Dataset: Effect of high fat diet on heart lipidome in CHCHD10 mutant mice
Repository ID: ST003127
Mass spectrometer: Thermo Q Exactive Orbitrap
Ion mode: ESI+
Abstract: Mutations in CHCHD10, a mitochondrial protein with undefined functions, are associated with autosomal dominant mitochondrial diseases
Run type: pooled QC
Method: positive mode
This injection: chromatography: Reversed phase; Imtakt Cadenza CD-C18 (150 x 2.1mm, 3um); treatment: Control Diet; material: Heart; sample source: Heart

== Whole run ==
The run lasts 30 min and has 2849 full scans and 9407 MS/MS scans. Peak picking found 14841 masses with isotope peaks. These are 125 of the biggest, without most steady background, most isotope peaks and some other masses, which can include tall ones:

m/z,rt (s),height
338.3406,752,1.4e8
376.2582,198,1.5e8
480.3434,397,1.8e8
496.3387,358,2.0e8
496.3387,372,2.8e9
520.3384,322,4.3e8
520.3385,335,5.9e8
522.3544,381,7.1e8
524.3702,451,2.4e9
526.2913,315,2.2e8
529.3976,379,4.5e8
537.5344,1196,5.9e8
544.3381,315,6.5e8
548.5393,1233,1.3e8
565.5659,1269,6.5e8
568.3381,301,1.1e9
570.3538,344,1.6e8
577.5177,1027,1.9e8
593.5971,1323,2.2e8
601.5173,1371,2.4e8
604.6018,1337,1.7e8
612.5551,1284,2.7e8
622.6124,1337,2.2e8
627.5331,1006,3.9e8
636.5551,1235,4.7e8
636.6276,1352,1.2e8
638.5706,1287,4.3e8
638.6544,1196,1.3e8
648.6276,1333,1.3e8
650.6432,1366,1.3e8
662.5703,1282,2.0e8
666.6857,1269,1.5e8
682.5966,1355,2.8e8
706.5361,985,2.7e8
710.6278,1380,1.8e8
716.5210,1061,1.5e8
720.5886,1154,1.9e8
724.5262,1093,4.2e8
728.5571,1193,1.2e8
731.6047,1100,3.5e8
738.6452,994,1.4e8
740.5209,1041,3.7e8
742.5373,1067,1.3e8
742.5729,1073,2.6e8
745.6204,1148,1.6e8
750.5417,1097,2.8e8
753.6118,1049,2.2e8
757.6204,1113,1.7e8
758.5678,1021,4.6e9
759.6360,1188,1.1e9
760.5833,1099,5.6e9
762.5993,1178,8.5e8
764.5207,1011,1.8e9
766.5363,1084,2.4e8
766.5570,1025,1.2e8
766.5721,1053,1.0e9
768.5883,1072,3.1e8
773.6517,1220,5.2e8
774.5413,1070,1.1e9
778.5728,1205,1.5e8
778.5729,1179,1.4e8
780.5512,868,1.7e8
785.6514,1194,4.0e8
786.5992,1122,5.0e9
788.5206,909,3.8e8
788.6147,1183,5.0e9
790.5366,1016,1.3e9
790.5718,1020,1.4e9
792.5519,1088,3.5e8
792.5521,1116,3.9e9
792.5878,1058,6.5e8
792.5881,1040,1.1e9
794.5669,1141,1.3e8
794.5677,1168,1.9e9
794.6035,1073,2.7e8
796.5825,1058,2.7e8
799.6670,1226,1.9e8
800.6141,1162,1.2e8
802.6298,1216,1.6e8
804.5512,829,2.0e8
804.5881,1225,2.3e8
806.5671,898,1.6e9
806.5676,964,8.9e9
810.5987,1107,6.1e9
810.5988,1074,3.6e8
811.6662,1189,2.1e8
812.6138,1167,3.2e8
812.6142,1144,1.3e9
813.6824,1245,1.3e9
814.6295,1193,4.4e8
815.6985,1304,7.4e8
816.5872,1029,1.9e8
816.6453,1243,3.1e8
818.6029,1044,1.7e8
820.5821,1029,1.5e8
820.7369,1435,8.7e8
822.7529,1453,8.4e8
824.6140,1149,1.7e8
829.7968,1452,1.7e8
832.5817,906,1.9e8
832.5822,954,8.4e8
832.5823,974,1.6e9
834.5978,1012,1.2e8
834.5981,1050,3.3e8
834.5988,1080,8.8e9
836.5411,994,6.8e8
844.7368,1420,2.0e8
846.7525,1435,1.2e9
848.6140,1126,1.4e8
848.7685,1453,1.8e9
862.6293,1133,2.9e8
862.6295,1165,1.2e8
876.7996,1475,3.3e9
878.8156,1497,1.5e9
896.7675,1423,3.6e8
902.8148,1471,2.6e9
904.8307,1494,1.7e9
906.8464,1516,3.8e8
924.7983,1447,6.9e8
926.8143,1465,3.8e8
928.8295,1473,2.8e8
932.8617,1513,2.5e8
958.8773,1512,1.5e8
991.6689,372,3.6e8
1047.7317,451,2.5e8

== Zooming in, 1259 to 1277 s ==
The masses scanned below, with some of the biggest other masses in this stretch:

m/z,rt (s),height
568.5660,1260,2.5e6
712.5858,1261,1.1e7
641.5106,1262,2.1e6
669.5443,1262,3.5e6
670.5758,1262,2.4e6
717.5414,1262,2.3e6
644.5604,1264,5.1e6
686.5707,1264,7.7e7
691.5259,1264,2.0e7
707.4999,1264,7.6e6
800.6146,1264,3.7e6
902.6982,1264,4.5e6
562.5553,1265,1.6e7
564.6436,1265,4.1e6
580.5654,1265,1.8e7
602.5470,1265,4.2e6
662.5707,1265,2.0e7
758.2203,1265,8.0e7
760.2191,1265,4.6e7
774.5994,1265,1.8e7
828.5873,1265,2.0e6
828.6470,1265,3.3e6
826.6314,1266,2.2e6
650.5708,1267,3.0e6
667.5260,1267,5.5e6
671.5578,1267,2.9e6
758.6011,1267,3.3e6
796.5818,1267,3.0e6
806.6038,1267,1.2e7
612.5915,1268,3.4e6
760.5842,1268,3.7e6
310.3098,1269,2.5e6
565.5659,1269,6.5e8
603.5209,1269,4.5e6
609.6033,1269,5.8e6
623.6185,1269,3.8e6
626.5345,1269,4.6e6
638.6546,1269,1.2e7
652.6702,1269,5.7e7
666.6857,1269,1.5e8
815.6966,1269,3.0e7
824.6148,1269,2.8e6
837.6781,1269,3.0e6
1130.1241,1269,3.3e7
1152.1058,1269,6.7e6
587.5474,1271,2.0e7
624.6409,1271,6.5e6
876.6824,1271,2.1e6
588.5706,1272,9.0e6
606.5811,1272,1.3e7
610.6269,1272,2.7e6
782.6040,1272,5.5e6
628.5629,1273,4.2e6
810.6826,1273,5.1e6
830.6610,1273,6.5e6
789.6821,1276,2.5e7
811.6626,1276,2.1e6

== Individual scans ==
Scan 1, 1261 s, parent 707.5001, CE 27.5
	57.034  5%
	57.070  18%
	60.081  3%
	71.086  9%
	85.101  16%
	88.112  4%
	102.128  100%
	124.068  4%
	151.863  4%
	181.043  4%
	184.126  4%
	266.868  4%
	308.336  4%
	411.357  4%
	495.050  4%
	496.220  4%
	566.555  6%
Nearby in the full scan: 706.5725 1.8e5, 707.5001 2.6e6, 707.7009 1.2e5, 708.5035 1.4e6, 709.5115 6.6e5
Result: Ion formula C43H72KO5+; adduct and structure open. This ion alone may not settle the call. Much of the strong signal is not assigned to this ion.

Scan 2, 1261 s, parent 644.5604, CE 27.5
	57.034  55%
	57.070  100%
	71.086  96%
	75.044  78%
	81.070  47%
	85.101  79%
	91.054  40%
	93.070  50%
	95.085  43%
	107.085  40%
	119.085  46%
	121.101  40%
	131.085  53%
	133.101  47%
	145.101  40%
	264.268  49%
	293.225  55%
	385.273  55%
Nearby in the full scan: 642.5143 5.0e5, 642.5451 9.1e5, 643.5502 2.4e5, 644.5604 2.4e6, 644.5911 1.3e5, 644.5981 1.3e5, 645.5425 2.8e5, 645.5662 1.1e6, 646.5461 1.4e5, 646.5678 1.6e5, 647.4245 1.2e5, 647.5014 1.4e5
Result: Ion formula C41H74NO4+; adduct and structure open. Class: Glycerolipids.
Peaks:
57.034: C3H5O+
57.070: C4H9+
71.086: C5H11+
75.044: C3H7O2+
81.070: C6H9+
85.101: C6H13+
91.054: C7H7+
93.070: C7H9+
95.085: C7H11+
107.085: C8H11+
119.085: C9H11+
121.101: C9H13+
131.085: C10H11+
133.101: C10H13+
145.101: C11H13+
264.268: C18H34N+
293.225: C22H29+

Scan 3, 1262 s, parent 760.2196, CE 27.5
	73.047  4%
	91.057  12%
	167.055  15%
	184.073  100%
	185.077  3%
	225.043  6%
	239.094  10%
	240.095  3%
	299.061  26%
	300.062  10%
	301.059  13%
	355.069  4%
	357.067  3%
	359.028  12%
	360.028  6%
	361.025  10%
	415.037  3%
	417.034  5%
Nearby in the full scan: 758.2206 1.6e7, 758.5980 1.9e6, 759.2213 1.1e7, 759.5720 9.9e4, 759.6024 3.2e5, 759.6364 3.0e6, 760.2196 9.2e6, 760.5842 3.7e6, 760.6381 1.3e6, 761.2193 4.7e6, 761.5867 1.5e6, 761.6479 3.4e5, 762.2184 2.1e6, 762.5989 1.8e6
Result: Reads as siloxane background ion.

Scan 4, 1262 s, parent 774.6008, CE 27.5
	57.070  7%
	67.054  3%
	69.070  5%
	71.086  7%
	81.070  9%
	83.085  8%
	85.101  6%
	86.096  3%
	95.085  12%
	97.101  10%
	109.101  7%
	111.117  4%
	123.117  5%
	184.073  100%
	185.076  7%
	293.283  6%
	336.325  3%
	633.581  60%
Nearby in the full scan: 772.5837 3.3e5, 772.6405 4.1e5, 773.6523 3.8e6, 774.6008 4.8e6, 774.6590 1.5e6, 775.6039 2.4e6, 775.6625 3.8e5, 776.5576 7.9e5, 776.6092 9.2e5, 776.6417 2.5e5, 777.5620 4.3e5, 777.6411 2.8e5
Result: Ion formula C43H85NO8P+; adduct and structure open. Class: Glycerophospholipids.
Peaks:
57.070: C4H9+
69.070: C5H9+
71.086: C5H11+
81.070: C6H9+
83.085: C6H11+
85.101: C6H13+
95.085: C7H11+
97.101: C7H13+
109.101: C8H13+
111.117: C8H15+
123.117: C9H15+
293.283: C20H37O+
633.581: C41H77O4+ (loss of C2H8NO4P)

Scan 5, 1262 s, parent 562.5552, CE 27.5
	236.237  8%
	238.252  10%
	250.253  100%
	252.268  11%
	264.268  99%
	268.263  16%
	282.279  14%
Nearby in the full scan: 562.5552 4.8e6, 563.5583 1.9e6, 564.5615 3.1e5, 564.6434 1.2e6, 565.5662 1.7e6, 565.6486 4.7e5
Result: Fragments are those of a ceramide. Mass fits Cer 37:1;O2, C37H73NO3, as [M+H-H2O]+. Sum composition; the individual chains are not resolved.
Peaks:
236.237: C16H30N+
238.252: C16H32N+
250.253: C17H32N+
252.268: C17H34N+
264.268: C18H34N+
268.263: C17H34NO+
282.279: C18H36NO+

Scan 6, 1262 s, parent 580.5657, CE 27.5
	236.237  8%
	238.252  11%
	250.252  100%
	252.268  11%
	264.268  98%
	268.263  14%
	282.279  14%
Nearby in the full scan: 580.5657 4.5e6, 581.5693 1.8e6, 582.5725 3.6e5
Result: Comes out with scan 5, and the two masses fit one molecule, C37H73NO3, as [M+H-H2O]+ there and [M+H]+ here. Fragments are those of a ceramide. Mass fits Cer 37:1;O2, C37H73NO3, as [M+H]+.
Peaks:
236.237: C16H30N+
238.252: C16H32N+
250.252: C17H32N+
252.268: C17H34N+
264.268: C18H34N+
268.263: C17H34NO+
282.279: C18H36NO+

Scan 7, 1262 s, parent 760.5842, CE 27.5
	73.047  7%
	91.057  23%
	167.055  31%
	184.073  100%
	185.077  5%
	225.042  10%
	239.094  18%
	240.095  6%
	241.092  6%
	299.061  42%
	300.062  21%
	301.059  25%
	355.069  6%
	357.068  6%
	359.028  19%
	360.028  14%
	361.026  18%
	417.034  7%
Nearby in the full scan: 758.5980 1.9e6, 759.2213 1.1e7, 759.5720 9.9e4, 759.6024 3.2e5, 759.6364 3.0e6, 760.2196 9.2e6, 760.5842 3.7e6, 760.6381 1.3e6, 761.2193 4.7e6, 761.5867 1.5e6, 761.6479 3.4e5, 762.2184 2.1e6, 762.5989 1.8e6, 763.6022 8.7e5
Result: Ion C42H83NO8P+, likely [M+H]+ of C42H82NO8P; structure open. The spectrum may be mixed.

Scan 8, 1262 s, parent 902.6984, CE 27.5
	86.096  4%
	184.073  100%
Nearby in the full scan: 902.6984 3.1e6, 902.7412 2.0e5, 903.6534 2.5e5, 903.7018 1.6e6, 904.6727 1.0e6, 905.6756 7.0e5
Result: Probably PC O-46:7, C54H96NO7P, as [M+H]+.
Peaks:
86.096: C5H12N+

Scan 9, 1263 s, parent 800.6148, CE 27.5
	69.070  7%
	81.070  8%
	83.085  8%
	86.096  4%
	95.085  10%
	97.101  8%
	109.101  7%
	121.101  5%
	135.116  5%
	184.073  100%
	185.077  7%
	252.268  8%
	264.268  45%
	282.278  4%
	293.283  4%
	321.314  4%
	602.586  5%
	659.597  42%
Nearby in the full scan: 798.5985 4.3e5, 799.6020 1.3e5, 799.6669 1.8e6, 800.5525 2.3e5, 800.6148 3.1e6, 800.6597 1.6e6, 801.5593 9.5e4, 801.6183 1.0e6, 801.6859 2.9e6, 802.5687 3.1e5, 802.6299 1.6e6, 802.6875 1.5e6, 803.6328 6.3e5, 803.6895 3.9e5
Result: Ion formula C45H87NO8P+; adduct and structure open.
Peaks:
69.070: C5H9+
81.070: C6H9+
83.085: C6H11+
95.085: C7H11+
97.101: C7H13+
109.101: C8H13+
121.101: C9H13+
135.116: C10H15+
252.268: C17H34N+
264.268: C18H34N+
321.314: C22H41O+
602.586: C40H76NO2+ (loss of C5H11O6P)
659.597: C43H79O4+ (loss of C2H8NO4P)

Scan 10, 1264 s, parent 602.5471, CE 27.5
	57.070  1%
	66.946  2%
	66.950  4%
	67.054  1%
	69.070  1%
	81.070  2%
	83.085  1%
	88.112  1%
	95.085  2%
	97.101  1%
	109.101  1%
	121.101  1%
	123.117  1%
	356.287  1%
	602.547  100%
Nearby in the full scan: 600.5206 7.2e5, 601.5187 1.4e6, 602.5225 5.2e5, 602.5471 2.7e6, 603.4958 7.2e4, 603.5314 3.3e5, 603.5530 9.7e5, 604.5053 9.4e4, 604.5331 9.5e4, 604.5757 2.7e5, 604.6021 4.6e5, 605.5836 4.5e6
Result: Ion formula C37H73NNaO3+; adduct and structure open. Class: Sphingolipids. This ion alone may not settle the call.
Peaks:
57.070: C4H9+
67.054: C5H7+
69.070: C5H9+
81.070: C6H9+
83.085: C6H11+
88.112: C5H14N+
95.085: C7H11+
97.101: C7H13+
109.101: C8H13+
121.101: C9H13+
123.117: C9H15+
602.547: C37H73NNaO3+ precursor

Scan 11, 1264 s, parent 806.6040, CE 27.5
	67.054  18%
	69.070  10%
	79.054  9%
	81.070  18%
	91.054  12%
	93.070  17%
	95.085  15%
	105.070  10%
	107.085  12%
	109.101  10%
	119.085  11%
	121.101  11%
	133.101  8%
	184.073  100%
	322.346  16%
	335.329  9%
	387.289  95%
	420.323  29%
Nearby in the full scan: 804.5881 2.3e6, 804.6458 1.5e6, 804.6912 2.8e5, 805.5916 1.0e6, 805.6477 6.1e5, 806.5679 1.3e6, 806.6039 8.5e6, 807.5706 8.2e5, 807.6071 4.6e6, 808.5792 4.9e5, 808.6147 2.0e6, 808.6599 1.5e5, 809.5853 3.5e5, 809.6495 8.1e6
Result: Tentative composition C47H85NO7P+.
Peaks:
67.054: C5H7+
69.070: C5H9+
79.054: C6H7+
81.070: C6H9+
91.054: C7H7+
93.070: C7H9+
95.085: C7H11+
105.070: C8H9+
107.085: C8H11+
109.101: C8H13+
119.085: C9H11+
121.101: C9H13+
133.101: C10H13+
322.346: C22H44N+
335.329: C23H43O+
387.289: C25H39O3+
420.323: C22H47NO4P+

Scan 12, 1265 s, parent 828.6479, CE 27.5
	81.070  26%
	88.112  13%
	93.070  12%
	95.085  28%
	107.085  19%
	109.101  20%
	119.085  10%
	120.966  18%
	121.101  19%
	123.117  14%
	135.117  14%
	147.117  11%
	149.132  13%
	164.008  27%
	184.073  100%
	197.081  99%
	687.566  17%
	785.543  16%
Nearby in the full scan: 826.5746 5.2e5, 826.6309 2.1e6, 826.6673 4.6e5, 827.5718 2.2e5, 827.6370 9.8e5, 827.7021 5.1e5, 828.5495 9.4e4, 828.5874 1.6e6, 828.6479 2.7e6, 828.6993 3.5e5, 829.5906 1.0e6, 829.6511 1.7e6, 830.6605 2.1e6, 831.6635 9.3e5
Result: Ion formula C47H91NO8P+; adduct and structure open. This scan alone may not settle the call.
Peaks:
81.070: C6H9+
88.112: C5H14N+
93.070: C7H9+
95.085: C7H11+
107.085: C8H11+
109.101: C8H13+
119.085: C9H11+
121.101: C9H13+
123.117: C9H15+
135.117: C10H15+
147.117: C11H15+
149.132: C11H17+
197.081: C10H13O4+
687.566: C40H80O6P+ (loss of C7H11NO2)

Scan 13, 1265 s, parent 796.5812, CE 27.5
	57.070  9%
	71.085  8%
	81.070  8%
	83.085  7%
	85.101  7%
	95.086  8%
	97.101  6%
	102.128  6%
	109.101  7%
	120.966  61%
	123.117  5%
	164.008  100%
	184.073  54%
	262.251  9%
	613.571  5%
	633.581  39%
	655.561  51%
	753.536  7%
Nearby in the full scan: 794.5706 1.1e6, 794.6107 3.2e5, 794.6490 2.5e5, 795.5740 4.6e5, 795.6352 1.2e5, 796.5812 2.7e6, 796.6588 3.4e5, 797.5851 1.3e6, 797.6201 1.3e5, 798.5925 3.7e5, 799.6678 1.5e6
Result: Tentative composition C43H84NNaO8P+.
Peaks:
57.070: C4H9+
71.085: C5H11+
81.070: C6H9+
83.085: C6H11+
85.101: C6H13+
95.086: C7H11+
97.101: C7H13+
102.128: C6H16N+
109.101: C8H13+
123.117: C9H15+
164.008: C2H8NNaO4P+
655.561: C41H76NaO4+ (loss of C2H8NO4P)

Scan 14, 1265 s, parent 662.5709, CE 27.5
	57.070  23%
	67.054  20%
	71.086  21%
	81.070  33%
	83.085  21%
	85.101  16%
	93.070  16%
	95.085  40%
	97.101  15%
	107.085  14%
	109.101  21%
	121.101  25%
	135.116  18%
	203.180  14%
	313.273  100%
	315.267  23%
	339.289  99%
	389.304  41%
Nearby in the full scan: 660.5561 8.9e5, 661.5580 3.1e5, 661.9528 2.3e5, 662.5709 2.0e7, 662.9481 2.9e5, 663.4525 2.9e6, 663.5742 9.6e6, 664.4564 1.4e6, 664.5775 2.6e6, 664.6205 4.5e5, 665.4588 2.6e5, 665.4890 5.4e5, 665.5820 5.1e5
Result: [M+NH4]+ of DG 38:4, C41H72O5 (rule-based lipid annotation).
Peaks:
57.070: C4H9+
67.054: C5H7+
71.086: C5H11+
81.070: C6H9+
83.085: C6H11+
85.101: C6H13+
93.070: C7H9+
95.085: C7H11+
97.101: C7H13+
107.085: C8H11+
109.101: C8H13+
121.101: C9H13+
135.116: C10H15+
203.180: C15H23+
313.273: C19H37O3+
315.267: C22H35O+
339.289: C21H39O3+
389.304: C25H41O3+

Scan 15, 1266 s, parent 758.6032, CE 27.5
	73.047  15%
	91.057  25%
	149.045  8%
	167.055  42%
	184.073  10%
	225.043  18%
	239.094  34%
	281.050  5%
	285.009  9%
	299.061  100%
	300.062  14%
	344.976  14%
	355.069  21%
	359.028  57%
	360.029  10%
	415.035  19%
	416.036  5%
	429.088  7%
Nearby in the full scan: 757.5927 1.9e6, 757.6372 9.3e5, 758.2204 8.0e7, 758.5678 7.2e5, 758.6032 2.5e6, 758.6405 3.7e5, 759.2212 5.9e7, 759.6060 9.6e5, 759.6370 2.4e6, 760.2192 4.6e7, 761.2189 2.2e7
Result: Reads as siloxane background ion. The spectrum may be mixed.

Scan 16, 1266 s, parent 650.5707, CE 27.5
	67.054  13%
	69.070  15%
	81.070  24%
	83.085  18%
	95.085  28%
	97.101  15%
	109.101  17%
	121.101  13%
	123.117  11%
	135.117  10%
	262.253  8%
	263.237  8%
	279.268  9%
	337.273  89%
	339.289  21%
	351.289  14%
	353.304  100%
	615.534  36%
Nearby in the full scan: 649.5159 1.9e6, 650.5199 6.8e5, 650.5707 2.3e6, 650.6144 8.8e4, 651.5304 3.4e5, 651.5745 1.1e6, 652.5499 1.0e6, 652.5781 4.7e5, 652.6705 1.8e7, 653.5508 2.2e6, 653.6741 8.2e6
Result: Level 3: DG 18:2_19:1 | C40H72O5 | [M+NH4]+.
Peaks:
67.054: C5H7+
69.070: C5H9+
81.070: C6H9+
83.085: C6H11+
95.085: C7H11+
97.101: C7H13+
109.101: C8H13+
121.101: C9H13+
123.117: C9H15+
135.117: C10H15+
262.253: C18H32N+
263.237: C18H31O+
279.268: C19H35O+
337.273: C21H37O3+
339.289: C21H39O3+
351.289: C22H39O3+
353.304: C22H41O3+
615.534: C40H71O4+ (loss of H2O + NH3)

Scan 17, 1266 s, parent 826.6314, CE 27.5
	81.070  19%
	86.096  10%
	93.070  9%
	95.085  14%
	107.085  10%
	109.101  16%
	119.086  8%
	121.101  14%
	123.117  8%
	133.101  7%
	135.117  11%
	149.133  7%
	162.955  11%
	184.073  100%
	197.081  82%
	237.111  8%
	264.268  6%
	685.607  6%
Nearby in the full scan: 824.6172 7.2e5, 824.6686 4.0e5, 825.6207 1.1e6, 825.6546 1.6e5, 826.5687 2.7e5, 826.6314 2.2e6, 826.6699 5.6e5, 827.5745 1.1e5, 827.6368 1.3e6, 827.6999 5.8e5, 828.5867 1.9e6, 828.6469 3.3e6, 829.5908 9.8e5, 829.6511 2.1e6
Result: Small ions: 149.133 C11H17+, 135.117 C10H15+, 133.101 C10H13+, 123.117 C9H15+, 121.101 C9H13+, 119.086 C9H11+, 109.101 C8H13+, 107.085 C8H11+, 95.085 C7H11+, 93.070 C7H9+, 86.096 C5H12N+, 81.070 C6H9+.

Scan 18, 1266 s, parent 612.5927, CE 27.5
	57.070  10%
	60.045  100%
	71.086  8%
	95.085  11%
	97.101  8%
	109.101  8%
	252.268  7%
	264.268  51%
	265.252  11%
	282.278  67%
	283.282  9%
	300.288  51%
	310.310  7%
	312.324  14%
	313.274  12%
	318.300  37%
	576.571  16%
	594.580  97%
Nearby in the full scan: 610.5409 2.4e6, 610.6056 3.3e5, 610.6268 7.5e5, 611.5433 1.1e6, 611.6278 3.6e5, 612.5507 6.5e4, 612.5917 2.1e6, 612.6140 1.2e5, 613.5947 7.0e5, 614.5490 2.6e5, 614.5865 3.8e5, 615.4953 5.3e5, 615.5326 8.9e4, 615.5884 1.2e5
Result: Tentatively the lipid Cer 38:0;O3 (C38H77NO4, [M+H]+).
Peaks:
57.070: C4H9+
60.045: C2H6NO+
71.086: C5H11+
95.085: C7H11+
97.101: C7H13+
109.101: C8H13+
252.268: C17H34N+
264.268: C18H34N+
265.252: C18H33O+
282.278: C18H36NO+
310.310: C20H40NO+
312.324: C20H42NO+
313.274: C19H37O3+
318.300: C18H40NO3+
576.571: C38H74NO2+ (loss of 2 H2O)
594.580: C38H76NO3+ (loss of H2O)

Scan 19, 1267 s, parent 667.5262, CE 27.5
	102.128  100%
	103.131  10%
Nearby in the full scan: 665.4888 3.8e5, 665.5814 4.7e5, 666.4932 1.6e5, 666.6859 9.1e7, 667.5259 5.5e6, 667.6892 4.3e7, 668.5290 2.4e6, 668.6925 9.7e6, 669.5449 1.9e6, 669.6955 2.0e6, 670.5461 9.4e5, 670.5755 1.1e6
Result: Comes out with scan 14, and the two masses fit one molecule, C41H72O5, as [M+NH4]+ there and [M+Na]+ here. The ion is then C41H72NaO5+.

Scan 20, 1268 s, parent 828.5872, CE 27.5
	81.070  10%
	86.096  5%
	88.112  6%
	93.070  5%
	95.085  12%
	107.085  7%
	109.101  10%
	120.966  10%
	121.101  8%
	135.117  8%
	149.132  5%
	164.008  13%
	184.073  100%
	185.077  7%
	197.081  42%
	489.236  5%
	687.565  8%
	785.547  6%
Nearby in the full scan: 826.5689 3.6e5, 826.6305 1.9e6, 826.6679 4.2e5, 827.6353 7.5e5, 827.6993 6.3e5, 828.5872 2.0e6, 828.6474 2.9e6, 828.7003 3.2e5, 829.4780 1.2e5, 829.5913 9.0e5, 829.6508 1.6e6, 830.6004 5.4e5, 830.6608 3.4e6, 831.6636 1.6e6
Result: Tentative composition C47H84NNaO7P+. This ion alone may not settle the call. The spectrum may be mixed.
Peaks:
81.070: C6H9+
86.096: C5H12N+
88.112: C5H14N+
93.070: C7H9+
95.085: C7H11+
107.085: C8H11+
109.101: C8H13+
121.101: C9H13+
135.117: C10H15+
149.132: C11H17+
164.008: C2H8NNaO4P+
197.081: C10H13O4+
489.236: C25H39NaO6P+
785.547: C45H79NaO7P+ (loss of C2H5N)

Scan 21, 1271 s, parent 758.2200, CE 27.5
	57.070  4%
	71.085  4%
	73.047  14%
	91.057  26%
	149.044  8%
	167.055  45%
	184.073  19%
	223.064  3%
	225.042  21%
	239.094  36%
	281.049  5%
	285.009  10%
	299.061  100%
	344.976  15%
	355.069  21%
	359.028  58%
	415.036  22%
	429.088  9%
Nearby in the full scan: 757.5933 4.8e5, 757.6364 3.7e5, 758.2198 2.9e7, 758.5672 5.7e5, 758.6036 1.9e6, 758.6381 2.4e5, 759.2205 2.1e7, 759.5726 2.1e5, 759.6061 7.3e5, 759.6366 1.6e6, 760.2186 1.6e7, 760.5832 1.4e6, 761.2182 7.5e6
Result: Reads as siloxane background ion.

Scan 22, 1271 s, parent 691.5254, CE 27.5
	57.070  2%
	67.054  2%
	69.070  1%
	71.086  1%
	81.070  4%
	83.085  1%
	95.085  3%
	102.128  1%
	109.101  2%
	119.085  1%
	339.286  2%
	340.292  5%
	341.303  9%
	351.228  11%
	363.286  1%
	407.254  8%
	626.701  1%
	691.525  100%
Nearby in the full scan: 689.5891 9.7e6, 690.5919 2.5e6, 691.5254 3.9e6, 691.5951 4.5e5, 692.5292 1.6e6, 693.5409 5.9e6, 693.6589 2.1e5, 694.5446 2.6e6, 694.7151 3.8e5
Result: Elutes with scan 1, and the two masses fit one molecule, C43H72O5, as [M+K]+ there and [M+Na]+ here. The ion is then C43H72NaO5+.
Peaks:
57.070: C4H9+
67.054: C5H7+
69.070: C5H9+
71.086: C5H11+
81.070: C6H9+
83.085: C6H11+
95.085: C7H11+
109.101: C8H13+
119.085: C9H11+
339.286: C19H40NaO3+
363.286: C21H40NaO3+
407.254: C25H36NaO3+
691.525: C43H72NaO5+ precursor

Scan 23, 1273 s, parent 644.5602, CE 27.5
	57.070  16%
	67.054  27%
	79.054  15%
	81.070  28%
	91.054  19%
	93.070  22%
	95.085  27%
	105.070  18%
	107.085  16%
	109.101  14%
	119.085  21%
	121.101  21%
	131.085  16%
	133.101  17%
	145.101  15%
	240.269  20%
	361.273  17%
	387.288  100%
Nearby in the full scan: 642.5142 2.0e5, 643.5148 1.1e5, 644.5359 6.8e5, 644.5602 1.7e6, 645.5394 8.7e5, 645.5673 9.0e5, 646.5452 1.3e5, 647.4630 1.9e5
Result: Tentative composition C41H74NO4+.
Peaks:
57.070: C4H9+
67.054: C5H7+
79.054: C6H7+
81.070: C6H9+
91.054: C7H7+
93.070: C7H9+
95.085: C7H11+
105.070: C8H9+
107.085: C8H11+
109.101: C8H13+
119.085: C9H11+
121.101: C9H13+
131.085: C10H11+
133.101: C10H13+
145.101: C11H13+
240.269: C16H34N+
361.273: C23H37O3+
387.288: C25H39O3+

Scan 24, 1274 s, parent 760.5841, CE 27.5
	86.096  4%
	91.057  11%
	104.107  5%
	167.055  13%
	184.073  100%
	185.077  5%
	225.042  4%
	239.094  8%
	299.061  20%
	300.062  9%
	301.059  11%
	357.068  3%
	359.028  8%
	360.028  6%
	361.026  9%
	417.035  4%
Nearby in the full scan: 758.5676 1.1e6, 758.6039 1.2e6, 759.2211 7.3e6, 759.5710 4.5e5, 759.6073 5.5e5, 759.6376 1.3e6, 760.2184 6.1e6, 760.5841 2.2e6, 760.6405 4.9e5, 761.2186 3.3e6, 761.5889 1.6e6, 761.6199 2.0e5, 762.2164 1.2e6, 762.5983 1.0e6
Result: Ion C42H83NO8P+, likely [M+H]+ of C42H82NO8P; structure open. The spectrum may be mixed.
Peaks:
104.107: C5H14NO+

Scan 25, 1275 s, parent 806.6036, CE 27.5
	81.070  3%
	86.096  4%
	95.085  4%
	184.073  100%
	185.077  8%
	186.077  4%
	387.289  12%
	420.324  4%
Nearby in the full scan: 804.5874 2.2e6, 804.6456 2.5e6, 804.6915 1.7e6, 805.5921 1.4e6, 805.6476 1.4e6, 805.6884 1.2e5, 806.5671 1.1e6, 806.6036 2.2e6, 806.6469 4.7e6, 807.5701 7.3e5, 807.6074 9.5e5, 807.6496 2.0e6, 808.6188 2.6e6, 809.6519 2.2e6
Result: Tentative composition C47H85NO7P+. The spectrum may be mixed.
Peaks:
86.096: C5H12N+
387.289: C25H39O3+
420.324: C22H47NO4P+

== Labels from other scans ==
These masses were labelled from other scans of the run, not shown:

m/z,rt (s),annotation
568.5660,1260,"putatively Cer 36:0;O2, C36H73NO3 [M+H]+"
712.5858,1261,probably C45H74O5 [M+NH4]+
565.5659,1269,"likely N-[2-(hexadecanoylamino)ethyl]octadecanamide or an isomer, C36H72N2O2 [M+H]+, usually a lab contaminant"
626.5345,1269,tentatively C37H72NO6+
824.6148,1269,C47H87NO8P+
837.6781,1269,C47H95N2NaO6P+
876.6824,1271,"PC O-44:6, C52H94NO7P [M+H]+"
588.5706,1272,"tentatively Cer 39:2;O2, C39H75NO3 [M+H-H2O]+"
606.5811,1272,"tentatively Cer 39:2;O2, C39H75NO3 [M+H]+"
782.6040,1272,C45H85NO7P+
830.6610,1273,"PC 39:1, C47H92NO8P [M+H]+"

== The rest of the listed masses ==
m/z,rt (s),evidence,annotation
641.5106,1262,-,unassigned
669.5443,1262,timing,probably [M+H]+ of the molecule that gives 691.5259 (tentatively C43H72O5)
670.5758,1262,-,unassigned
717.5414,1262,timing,probably [M+Na]+ of the molecule that gives 712.5858 (C45H74O5)
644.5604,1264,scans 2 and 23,C41H74NO4+
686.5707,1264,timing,probably [M+NH4]+ of the molecule that gives 691.5259 (tentatively C43H72O5)
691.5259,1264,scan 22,"tentatively C43H72NaO5+, which with 669.5443, 686.5707 and 707.4999 fits [M+Na]+ of C43H72O5"
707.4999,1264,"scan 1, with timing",probably [M+K]+ of the molecule that gives 691.5259 (tentatively C43H72O5)
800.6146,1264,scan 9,C45H87NO8P+
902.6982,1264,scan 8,"likely PC O-46:7, C54H96NO7P [M+H]+"
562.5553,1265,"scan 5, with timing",probably [M+H-H2O]+ of the molecule that gives 580.5654 (Cer 37:1;O2)
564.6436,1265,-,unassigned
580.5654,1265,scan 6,"Cer 37:1;O2, C37H73NO3 [M+H]+"
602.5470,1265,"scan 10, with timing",probably [M+Na]+ of the molecule that gives 580.5654 (Cer 37:1;O2)
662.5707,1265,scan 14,"DG 38:4, C41H72O5 [M+NH4]+"
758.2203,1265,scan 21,probably a siloxane background ion
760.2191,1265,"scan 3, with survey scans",probably an isotope peak of 758.2203
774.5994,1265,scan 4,C43H85NO8P+
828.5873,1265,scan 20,tentatively C47H84NNaO7P+ (the spectrum may be mixed)
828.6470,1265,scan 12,probably C47H91NO8P+
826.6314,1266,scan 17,unassigned
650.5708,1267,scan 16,"DG 18:2_19:1, C40H72O5 [M+NH4]+"
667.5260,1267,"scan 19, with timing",probably [M+Na]+ of the molecule that gives 662.5707 (DG 38:4)
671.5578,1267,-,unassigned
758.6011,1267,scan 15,probably a siloxane background ion
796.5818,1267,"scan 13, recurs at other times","tentatively C43H84NNaO8P+ (perhaps background, or a peak's tail)"
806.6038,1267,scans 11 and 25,tentatively C47H85NO7P+
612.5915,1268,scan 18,"tentatively Cer 38:0;O3, C38H77NO4 [M+H]+"
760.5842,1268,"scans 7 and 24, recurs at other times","probably C42H82NO8P [M+H]+ (the spectrum may be mixed) (perhaps background, or a peak's tail)"
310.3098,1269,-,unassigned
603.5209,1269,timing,"probably [M+K]+ of the molecule that gives 565.5659 (likely N-[2-(hexadecanoylamino)ethyl]octadecanamide or an isomer), usually a lab contaminant"
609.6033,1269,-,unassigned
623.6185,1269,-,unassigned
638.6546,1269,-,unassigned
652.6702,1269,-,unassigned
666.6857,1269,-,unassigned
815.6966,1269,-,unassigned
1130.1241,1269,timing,"probably [2M+H]+ of the molecule that gives 565.5659 (likely N-[2-(hexadecanoylamino)ethyl]octadecanamide or an isomer), usually a lab contaminant"
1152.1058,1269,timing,"probably [2M+Na]+ of the molecule that gives 565.5659 (likely N-[2-(hexadecanoylamino)ethyl]octadecanamide or an isomer), usually a lab contaminant"
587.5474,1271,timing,"probably [M+Na]+ of the molecule that gives 565.5659 (likely N-[2-(hexadecanoylamino)ethyl]octadecanamide or an isomer), usually a lab contaminant"
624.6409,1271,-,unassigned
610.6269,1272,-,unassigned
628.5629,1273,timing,probably [M+Na]+ of the molecule that gives 606.5811 (tentatively Cer 39:2;O2)
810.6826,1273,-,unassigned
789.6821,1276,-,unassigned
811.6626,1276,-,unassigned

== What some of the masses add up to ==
- At 1261 s, 2 masses probably come from one molecule, C45H74O5: 712.5858 [M+NH4]+ and 717.5414 [M+Na]+.
- At 1264 s, 4 masses probably come from one molecule, C43H72O5: 691.5259 [M+Na]+, 669.5443 [M+H]+, 686.5707 [M+NH4]+ and 707.4999 [M+K]+.
- At 1265 s, 2 masses probably come from one molecule, DG 38:4 (C41H72O5): 662.5707 [M+NH4]+ and 667.5260 [M+Na]+.
- At 1265 s, 3 masses probably come from one molecule, Cer 37:1;O2 (C37H73NO3): 580.5654 [M+H]+, 602.5470 [M+Na]+ and 562.5553 [M+H-H2O]+.
- At 1269 s, 5 masses probably come from one molecule, likely N-[2-(hexadecanoylamino)ethyl]octadecanamide or an isomer (C36H72N2O2), usually a lab contaminant: 565.5659 [M+H]+, 587.5474 [M+Na]+, 603.5209 [M+K]+, 1130.1241 [2M+H]+ and 1152.1058 [2M+Na]+.
- At 1272 s, 2 masses probably come from one molecule, tentatively Cer 39:2;O2 (C39H75NO3): 606.5811 [M+H]+ and 628.5629 [M+Na]+.